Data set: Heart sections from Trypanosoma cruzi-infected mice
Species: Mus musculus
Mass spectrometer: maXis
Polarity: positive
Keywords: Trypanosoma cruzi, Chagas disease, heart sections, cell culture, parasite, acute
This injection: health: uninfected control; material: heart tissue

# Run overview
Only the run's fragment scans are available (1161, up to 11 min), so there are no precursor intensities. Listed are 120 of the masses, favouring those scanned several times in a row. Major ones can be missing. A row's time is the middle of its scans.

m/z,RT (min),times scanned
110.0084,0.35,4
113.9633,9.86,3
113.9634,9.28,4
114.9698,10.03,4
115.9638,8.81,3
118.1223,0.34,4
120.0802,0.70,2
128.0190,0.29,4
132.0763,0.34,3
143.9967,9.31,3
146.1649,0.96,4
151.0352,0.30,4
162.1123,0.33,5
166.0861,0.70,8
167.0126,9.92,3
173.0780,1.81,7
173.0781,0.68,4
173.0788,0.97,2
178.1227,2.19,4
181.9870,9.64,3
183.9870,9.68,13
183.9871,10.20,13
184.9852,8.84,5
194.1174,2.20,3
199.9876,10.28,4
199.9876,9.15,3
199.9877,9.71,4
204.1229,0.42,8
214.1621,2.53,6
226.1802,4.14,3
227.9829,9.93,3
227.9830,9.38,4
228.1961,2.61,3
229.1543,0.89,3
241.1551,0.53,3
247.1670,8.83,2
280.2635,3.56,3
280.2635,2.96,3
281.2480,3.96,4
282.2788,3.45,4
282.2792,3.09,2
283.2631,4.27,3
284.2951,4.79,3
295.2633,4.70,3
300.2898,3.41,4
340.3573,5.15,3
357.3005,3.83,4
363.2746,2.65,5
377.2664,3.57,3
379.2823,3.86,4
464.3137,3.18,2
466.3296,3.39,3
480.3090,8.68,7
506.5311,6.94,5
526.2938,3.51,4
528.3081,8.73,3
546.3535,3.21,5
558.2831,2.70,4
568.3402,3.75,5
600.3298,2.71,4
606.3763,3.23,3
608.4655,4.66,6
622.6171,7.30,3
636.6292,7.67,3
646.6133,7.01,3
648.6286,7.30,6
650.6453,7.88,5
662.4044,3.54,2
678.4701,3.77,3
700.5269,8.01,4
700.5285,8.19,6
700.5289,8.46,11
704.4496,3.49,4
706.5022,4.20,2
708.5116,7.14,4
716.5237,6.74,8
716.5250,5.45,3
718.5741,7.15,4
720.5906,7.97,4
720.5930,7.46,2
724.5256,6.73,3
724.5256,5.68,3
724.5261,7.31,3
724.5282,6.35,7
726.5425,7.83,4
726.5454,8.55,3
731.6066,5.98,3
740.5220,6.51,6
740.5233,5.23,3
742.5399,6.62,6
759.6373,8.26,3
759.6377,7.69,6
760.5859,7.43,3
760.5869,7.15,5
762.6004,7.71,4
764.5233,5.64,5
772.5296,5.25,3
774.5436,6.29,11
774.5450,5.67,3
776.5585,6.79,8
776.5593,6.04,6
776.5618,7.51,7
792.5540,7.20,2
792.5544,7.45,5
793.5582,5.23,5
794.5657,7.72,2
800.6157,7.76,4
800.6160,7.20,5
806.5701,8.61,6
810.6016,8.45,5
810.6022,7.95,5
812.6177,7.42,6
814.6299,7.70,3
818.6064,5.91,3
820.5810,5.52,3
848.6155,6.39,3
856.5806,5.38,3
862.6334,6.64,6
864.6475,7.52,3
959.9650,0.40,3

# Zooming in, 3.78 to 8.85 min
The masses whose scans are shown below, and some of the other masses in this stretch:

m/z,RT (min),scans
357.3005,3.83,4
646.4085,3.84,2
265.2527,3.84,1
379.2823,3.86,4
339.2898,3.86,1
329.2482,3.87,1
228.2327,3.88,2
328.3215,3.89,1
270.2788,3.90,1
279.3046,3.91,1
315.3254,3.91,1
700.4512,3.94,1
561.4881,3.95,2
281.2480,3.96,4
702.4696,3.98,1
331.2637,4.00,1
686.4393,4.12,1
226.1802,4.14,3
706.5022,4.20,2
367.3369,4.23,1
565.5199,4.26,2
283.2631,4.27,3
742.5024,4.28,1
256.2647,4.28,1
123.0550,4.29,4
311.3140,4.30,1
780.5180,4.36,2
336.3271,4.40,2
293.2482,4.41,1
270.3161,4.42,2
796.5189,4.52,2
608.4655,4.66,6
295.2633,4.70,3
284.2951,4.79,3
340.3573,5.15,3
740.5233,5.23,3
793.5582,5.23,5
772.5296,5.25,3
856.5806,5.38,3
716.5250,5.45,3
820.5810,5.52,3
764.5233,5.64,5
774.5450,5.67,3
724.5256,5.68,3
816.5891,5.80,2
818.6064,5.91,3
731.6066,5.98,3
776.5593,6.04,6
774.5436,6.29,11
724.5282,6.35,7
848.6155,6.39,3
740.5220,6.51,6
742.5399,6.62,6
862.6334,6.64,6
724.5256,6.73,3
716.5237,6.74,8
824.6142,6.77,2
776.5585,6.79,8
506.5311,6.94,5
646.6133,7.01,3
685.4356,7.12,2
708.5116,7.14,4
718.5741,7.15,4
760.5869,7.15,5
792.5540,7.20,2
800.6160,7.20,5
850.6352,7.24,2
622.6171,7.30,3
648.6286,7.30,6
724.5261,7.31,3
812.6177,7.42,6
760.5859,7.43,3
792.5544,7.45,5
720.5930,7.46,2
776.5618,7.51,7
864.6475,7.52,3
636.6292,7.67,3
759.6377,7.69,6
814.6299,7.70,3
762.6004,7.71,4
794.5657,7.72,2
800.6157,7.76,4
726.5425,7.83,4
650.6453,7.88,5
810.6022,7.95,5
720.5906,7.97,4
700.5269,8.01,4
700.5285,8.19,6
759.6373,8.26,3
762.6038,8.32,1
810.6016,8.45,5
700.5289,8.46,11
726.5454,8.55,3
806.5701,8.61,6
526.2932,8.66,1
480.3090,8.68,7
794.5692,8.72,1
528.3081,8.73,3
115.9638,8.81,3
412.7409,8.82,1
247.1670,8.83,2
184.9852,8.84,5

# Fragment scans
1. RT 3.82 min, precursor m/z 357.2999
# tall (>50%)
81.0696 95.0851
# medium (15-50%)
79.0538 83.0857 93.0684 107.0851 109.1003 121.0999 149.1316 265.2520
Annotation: Tentatively the lipid MG 18:1 (C21H40O4, [M+H]+).

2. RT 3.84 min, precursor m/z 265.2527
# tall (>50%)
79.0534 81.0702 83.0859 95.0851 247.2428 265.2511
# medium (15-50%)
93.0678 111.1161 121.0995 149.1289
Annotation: Composition C18H33O+; not identified further. May be an in-source fragment.

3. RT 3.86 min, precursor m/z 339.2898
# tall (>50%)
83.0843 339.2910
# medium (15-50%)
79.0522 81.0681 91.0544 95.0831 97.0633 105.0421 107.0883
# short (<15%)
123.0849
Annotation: Appears at about the same time as scan 1, and together they fit one molecule, C21H40O4, as [M+H]+ there and [M+H-H2O]+ here. That would make the ion C21H39O3+.

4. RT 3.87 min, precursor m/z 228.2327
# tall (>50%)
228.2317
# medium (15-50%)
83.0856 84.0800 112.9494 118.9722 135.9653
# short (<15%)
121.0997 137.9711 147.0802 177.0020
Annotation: Tentative composition C14H30NO+. This scan alone may not settle the call.

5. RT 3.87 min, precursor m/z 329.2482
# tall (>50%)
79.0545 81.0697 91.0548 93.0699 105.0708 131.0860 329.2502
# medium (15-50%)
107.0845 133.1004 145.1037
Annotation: Small ions: 131.0860 C10H11+, 93.0699 C7H9+, 91.0548 C7H7+, 81.0697 C6H9+, 79.0545 C6H7+. Often a marker: 91.0548 (benzyl or tropylium); isomers are possible.

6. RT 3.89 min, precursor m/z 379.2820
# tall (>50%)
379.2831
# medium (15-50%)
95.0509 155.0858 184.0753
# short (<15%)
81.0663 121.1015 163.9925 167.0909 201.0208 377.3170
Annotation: Appears at about the same time as scan 1, and together they fit one molecule, C21H40O4, as [M+H]+ there and [M+Na]+ here. From this scan alone: Small ions: 155.0858 C12H11+, 121.1015 C9H13+.

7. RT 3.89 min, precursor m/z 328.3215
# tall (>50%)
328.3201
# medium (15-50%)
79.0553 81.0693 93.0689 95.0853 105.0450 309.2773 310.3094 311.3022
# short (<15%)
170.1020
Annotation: Mass differences fit H2O to 310.3094. Composition C20H42NO2+; not identified further.

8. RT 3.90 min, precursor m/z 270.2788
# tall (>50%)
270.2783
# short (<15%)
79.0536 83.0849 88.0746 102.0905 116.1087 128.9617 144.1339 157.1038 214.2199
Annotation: Tentative composition C17H36NO+.

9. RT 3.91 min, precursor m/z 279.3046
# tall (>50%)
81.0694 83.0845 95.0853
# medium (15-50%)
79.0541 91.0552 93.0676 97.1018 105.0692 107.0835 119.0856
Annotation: Small ions: 97.1018 C7H13+, 95.0853 C7H11+, 83.0845 C6H11+, 81.0694 C6H9+, 79.0541 C6H7+. Tentative formulas, best first: C20H39+, score 0.86.

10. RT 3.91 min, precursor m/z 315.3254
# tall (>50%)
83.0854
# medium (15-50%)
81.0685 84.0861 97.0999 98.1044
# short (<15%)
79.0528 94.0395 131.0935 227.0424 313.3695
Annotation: C20H43O2+; most likely C20H42O2 as [M+H]+. No structure assigned.

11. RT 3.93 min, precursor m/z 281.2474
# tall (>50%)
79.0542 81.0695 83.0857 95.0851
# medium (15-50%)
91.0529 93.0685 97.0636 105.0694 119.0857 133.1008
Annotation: Composition C18H33O2+; not identified further. This scan alone may not settle the call.

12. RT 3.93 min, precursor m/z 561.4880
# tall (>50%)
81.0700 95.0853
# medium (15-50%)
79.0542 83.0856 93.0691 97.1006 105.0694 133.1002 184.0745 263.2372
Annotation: Small ions: 105.0694 C8H9+, 95.0853 C7H11+, 83.0856 C6H11+, 81.0700 C6H9+, 79.0542 C6H7+.

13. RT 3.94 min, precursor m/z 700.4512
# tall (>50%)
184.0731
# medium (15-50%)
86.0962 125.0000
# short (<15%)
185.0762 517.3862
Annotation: Tentative composition C35H68NNaO9P+.

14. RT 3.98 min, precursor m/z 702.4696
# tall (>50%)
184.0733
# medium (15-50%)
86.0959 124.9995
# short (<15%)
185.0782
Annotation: Tentative composition C37H69NO9P+.

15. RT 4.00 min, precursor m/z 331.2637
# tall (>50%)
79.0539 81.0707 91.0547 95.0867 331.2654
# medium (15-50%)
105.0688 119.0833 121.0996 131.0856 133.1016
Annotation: Small ions: 133.1016 C10H13+, 131.0856 C10H11+, 91.0547 C7H7+, 81.0707 C6H9+, 79.0539 C6H7+. Often a marker: 91.0547 (benzyl or tropylium); isomers are possible. Tentative formulas, best first: C22H35O2+, score 0.75.

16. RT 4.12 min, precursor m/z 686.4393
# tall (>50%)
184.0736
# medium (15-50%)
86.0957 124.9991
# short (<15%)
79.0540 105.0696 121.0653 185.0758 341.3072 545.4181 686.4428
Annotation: Mass differences fit C2H8NO4P to 545.4181. Tentative composition C36H65NO9P+. This scan alone may not settle the call.

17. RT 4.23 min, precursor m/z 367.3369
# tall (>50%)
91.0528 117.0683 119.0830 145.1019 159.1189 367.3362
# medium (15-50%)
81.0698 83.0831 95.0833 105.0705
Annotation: Small ions: 145.1019 C11H13+, 105.0705 C8H9+, 81.0698 C6H9+. Tentative formulas, best first: C27H43+, score 0.63.

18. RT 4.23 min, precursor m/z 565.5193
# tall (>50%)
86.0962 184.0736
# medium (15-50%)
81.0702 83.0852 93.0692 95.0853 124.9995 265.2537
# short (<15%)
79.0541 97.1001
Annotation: Small ions: 95.0853 C7H11+, 93.0692 C7H9+, 86.0962 C5H12N+, 83.0852 C6H11+, 81.0702 C6H9+.

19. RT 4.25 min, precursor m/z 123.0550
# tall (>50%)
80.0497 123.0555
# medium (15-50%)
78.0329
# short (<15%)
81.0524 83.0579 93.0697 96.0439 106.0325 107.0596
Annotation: Mass differences fit HCN to 96.0439, HNCO to 80.0497, CH3NO to 78.0329. Likely Nicotinamide, NC(=O)c1cccnc1 (C6H6N2O, [M+H]+).
Ranked candidates for C6H6N2O [M+H]+: Nicotinamide, NC(=O)c1cccnc1: 0.89; none of these: 0.11

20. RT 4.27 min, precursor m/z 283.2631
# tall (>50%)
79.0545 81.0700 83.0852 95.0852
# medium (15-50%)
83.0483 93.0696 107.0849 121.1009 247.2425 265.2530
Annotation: Mass differences fit H2O to 265.2530, 2 H2O to 247.2425. Tentatively the lipid FA 18:1 (C18H34O2, [M+H]+).

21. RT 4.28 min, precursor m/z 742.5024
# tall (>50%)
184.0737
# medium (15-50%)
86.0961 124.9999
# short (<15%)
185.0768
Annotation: Tentatively the lipid PC 32:4;O (C40H72NO9P, [M+H]+).

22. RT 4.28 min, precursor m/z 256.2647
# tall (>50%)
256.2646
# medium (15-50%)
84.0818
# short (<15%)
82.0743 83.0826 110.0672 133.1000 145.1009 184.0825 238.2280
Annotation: Composition C16H34NO+; not identified further. This scan alone may not settle the call.

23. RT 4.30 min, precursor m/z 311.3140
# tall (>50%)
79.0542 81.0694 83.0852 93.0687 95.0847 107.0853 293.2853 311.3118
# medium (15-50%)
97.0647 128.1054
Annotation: Small ions: 107.0853 C8H11+, 83.0852 C6H11+, 81.0694 C6H9+, 79.0542 C6H7+.

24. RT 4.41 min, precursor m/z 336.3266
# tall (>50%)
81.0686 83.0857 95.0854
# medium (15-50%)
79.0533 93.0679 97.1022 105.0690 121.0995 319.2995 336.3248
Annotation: Mass differences fit NH3 to 319.2995. Tentative composition C22H42NO+.

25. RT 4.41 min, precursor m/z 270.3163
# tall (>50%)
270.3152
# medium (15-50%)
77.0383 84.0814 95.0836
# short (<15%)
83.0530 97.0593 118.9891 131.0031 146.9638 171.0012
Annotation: Tentative composition C18H40N+. This scan alone may not settle the call.

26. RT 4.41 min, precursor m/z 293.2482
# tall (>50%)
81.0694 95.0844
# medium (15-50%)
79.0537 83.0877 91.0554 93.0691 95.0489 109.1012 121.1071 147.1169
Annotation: C19H33O2+; most likely C19H32O2 as [M+H]+. No structure assigned. This scan alone may not settle the call.

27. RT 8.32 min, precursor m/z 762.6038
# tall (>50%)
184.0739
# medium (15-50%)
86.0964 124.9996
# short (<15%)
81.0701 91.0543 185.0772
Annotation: Fragments are those of a phosphatidylcholine. Mass fits PC 34:0, C42H84NO8P, as [M+H]+. Sum composition; the individual chains are not resolved.

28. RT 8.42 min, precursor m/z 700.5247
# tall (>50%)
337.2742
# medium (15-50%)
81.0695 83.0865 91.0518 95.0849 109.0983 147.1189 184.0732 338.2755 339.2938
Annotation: Composition C39H75NO7P+; not identified further. Likely class: Glycerophospholipids.

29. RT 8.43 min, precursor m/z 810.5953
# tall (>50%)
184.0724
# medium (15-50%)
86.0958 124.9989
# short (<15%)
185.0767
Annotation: C46H85NO8P+; most likely C46H84NO8P as [M+H]+. No structure assigned.

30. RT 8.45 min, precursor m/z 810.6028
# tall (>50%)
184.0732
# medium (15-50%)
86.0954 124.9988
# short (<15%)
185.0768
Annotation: C46H85NO8P+; most likely C46H84NO8P as [M+H]+. No structure assigned.

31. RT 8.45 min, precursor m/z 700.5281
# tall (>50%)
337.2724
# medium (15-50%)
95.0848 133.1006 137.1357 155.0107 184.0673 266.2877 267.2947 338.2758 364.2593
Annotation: Composition C39H75NO7P+; not identified further. Likely class: Glycerophospholipids.

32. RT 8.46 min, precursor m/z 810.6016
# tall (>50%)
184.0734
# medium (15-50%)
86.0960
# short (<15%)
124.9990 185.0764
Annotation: C46H85NO8P+; most likely C46H84NO8P as [M+H]+. No structure assigned. Likely class: Glycerophospholipids.

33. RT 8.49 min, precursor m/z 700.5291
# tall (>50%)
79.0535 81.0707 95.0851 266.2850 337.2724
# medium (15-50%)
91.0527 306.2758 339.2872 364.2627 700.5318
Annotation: Composition C39H75NO7P+; not identified further.

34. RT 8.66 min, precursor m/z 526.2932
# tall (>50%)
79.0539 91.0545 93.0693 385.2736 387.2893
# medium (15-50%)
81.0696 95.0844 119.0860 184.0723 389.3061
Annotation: Composition C27H45NO7P+; not identified further.

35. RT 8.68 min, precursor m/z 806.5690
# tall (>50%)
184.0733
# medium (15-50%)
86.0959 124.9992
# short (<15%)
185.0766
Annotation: [M+H]+ of PC 38:6, C46H80NO8P.

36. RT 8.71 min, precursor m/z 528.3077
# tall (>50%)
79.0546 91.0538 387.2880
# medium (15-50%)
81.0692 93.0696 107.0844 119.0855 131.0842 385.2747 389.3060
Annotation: LPE 22:5, C27H46NO7P, [M+H]+; lysophosphatidylethanolamine by its class-specific fragments.

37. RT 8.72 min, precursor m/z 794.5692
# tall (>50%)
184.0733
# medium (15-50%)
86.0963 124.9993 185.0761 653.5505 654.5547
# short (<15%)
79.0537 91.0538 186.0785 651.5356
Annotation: Composition C45H81NO8P+; not identified further. Likely class: Glycerophospholipids.

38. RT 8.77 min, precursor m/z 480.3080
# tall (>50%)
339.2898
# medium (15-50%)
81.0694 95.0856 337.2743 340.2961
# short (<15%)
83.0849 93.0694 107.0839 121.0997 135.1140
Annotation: Lipid: LPE 18:1 (C23H46NO7P, [M+H]+).

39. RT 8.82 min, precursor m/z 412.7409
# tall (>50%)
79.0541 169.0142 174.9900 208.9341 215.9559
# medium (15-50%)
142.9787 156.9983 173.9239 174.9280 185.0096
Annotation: Small ions: 79.0541 C6H7+.

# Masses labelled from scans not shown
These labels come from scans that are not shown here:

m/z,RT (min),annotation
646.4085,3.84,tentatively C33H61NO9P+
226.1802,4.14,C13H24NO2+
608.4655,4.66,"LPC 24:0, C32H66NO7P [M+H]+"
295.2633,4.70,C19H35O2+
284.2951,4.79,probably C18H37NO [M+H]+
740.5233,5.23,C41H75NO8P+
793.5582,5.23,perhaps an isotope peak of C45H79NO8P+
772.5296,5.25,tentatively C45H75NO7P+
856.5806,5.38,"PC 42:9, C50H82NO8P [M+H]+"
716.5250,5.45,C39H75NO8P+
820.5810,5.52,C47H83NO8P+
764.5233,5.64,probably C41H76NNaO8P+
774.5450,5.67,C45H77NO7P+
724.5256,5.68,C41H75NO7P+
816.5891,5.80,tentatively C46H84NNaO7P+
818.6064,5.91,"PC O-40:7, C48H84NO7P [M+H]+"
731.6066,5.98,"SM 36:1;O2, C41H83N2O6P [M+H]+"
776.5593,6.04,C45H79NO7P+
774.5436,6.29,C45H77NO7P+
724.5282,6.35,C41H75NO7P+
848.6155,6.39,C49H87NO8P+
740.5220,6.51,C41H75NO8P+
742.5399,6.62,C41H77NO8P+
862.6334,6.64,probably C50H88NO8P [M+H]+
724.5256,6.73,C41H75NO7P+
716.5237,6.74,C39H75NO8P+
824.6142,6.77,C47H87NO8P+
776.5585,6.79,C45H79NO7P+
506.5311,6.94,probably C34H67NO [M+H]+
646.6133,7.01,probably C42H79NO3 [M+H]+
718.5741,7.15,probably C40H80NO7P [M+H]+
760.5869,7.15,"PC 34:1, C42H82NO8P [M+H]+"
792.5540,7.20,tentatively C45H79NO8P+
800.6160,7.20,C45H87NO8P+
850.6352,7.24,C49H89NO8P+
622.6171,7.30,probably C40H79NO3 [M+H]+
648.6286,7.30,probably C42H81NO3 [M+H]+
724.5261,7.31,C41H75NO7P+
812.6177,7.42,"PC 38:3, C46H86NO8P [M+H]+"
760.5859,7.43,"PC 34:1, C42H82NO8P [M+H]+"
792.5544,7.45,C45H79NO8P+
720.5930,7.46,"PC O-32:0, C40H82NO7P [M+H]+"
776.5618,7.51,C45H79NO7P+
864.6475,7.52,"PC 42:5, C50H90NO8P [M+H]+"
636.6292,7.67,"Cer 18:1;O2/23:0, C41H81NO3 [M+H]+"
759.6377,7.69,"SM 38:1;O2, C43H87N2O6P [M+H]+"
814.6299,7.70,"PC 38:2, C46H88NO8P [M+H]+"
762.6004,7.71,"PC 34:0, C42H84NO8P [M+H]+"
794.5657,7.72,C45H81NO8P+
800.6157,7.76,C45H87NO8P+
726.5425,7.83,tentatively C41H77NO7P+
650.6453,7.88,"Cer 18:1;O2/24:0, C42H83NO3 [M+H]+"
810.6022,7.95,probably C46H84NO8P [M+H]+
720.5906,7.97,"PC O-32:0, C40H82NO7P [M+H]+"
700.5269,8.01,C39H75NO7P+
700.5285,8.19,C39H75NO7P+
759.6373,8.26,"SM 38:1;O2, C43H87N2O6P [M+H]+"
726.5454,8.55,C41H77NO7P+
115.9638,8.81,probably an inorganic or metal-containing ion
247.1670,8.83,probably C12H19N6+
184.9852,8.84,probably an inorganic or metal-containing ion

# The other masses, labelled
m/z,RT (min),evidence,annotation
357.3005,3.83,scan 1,"tentatively MG 18:1, C21H40O4 [M+H]+"
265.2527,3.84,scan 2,C18H33O+
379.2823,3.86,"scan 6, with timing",probably [M+Na]+ of the molecule that gives 357.3005 (tentatively MG 18:1)
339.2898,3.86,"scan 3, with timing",probably [M+H-H2O]+ of the molecule that gives 357.3005 (tentatively MG 18:1)
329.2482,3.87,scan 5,not assigned
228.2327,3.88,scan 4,tentatively C14H30NO+
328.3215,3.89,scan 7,probably C20H42NO2+
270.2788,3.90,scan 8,tentatively C17H36NO+
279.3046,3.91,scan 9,not assigned
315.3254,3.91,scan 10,probably C20H42O2 [M+H]+
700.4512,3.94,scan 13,tentatively C35H68NNaO9P+
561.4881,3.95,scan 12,not assigned
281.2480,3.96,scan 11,probably C18H33O2+
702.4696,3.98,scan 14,tentatively C37H69NO9P+
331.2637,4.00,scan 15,not assigned
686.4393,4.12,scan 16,tentatively C36H65NO9P+
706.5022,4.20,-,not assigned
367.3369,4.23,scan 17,not assigned
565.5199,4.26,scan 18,not assigned
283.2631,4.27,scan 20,"tentatively FA 18:1, C18H34O2 [M+H]+"
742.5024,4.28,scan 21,"tentatively PC 32:4;O, C40H72NO9P [M+H]+"
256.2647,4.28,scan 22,probably C16H34NO+
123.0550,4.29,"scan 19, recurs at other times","likely Nicotinamide, C6H6N2O [M+H]+ (perhaps background, or a peak's tail)"
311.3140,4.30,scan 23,not assigned
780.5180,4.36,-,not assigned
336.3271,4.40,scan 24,tentatively C22H42NO+
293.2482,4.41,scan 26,probably C19H32O2 [M+H]+
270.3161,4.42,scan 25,tentatively C18H40N+
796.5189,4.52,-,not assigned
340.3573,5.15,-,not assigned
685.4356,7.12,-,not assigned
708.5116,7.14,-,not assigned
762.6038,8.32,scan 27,"PC 34:0, C42H84NO8P [M+H]+"
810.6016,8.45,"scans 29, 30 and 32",probably C46H84NO8P [M+H]+
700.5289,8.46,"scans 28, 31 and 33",C39H75NO7P+
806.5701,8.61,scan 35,"PC 38:6, C46H80NO8P [M+H]+"
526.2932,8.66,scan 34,C27H45NO7P+
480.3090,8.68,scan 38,"LPE 18:1, C23H46NO7P [M+H]+"
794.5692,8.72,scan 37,C45H81NO8P+
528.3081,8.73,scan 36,"LPE 22:5, C27H46NO7P [M+H]+"
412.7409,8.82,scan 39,not assigned

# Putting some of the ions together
- At 3.83 min, 3 masses probably come from one molecule, tentatively MG 18:1 (C21H40O4): 357.3005 [M+H]+, 379.2823 [M+Na]+ and 339.2898 [M+H-H2O]+.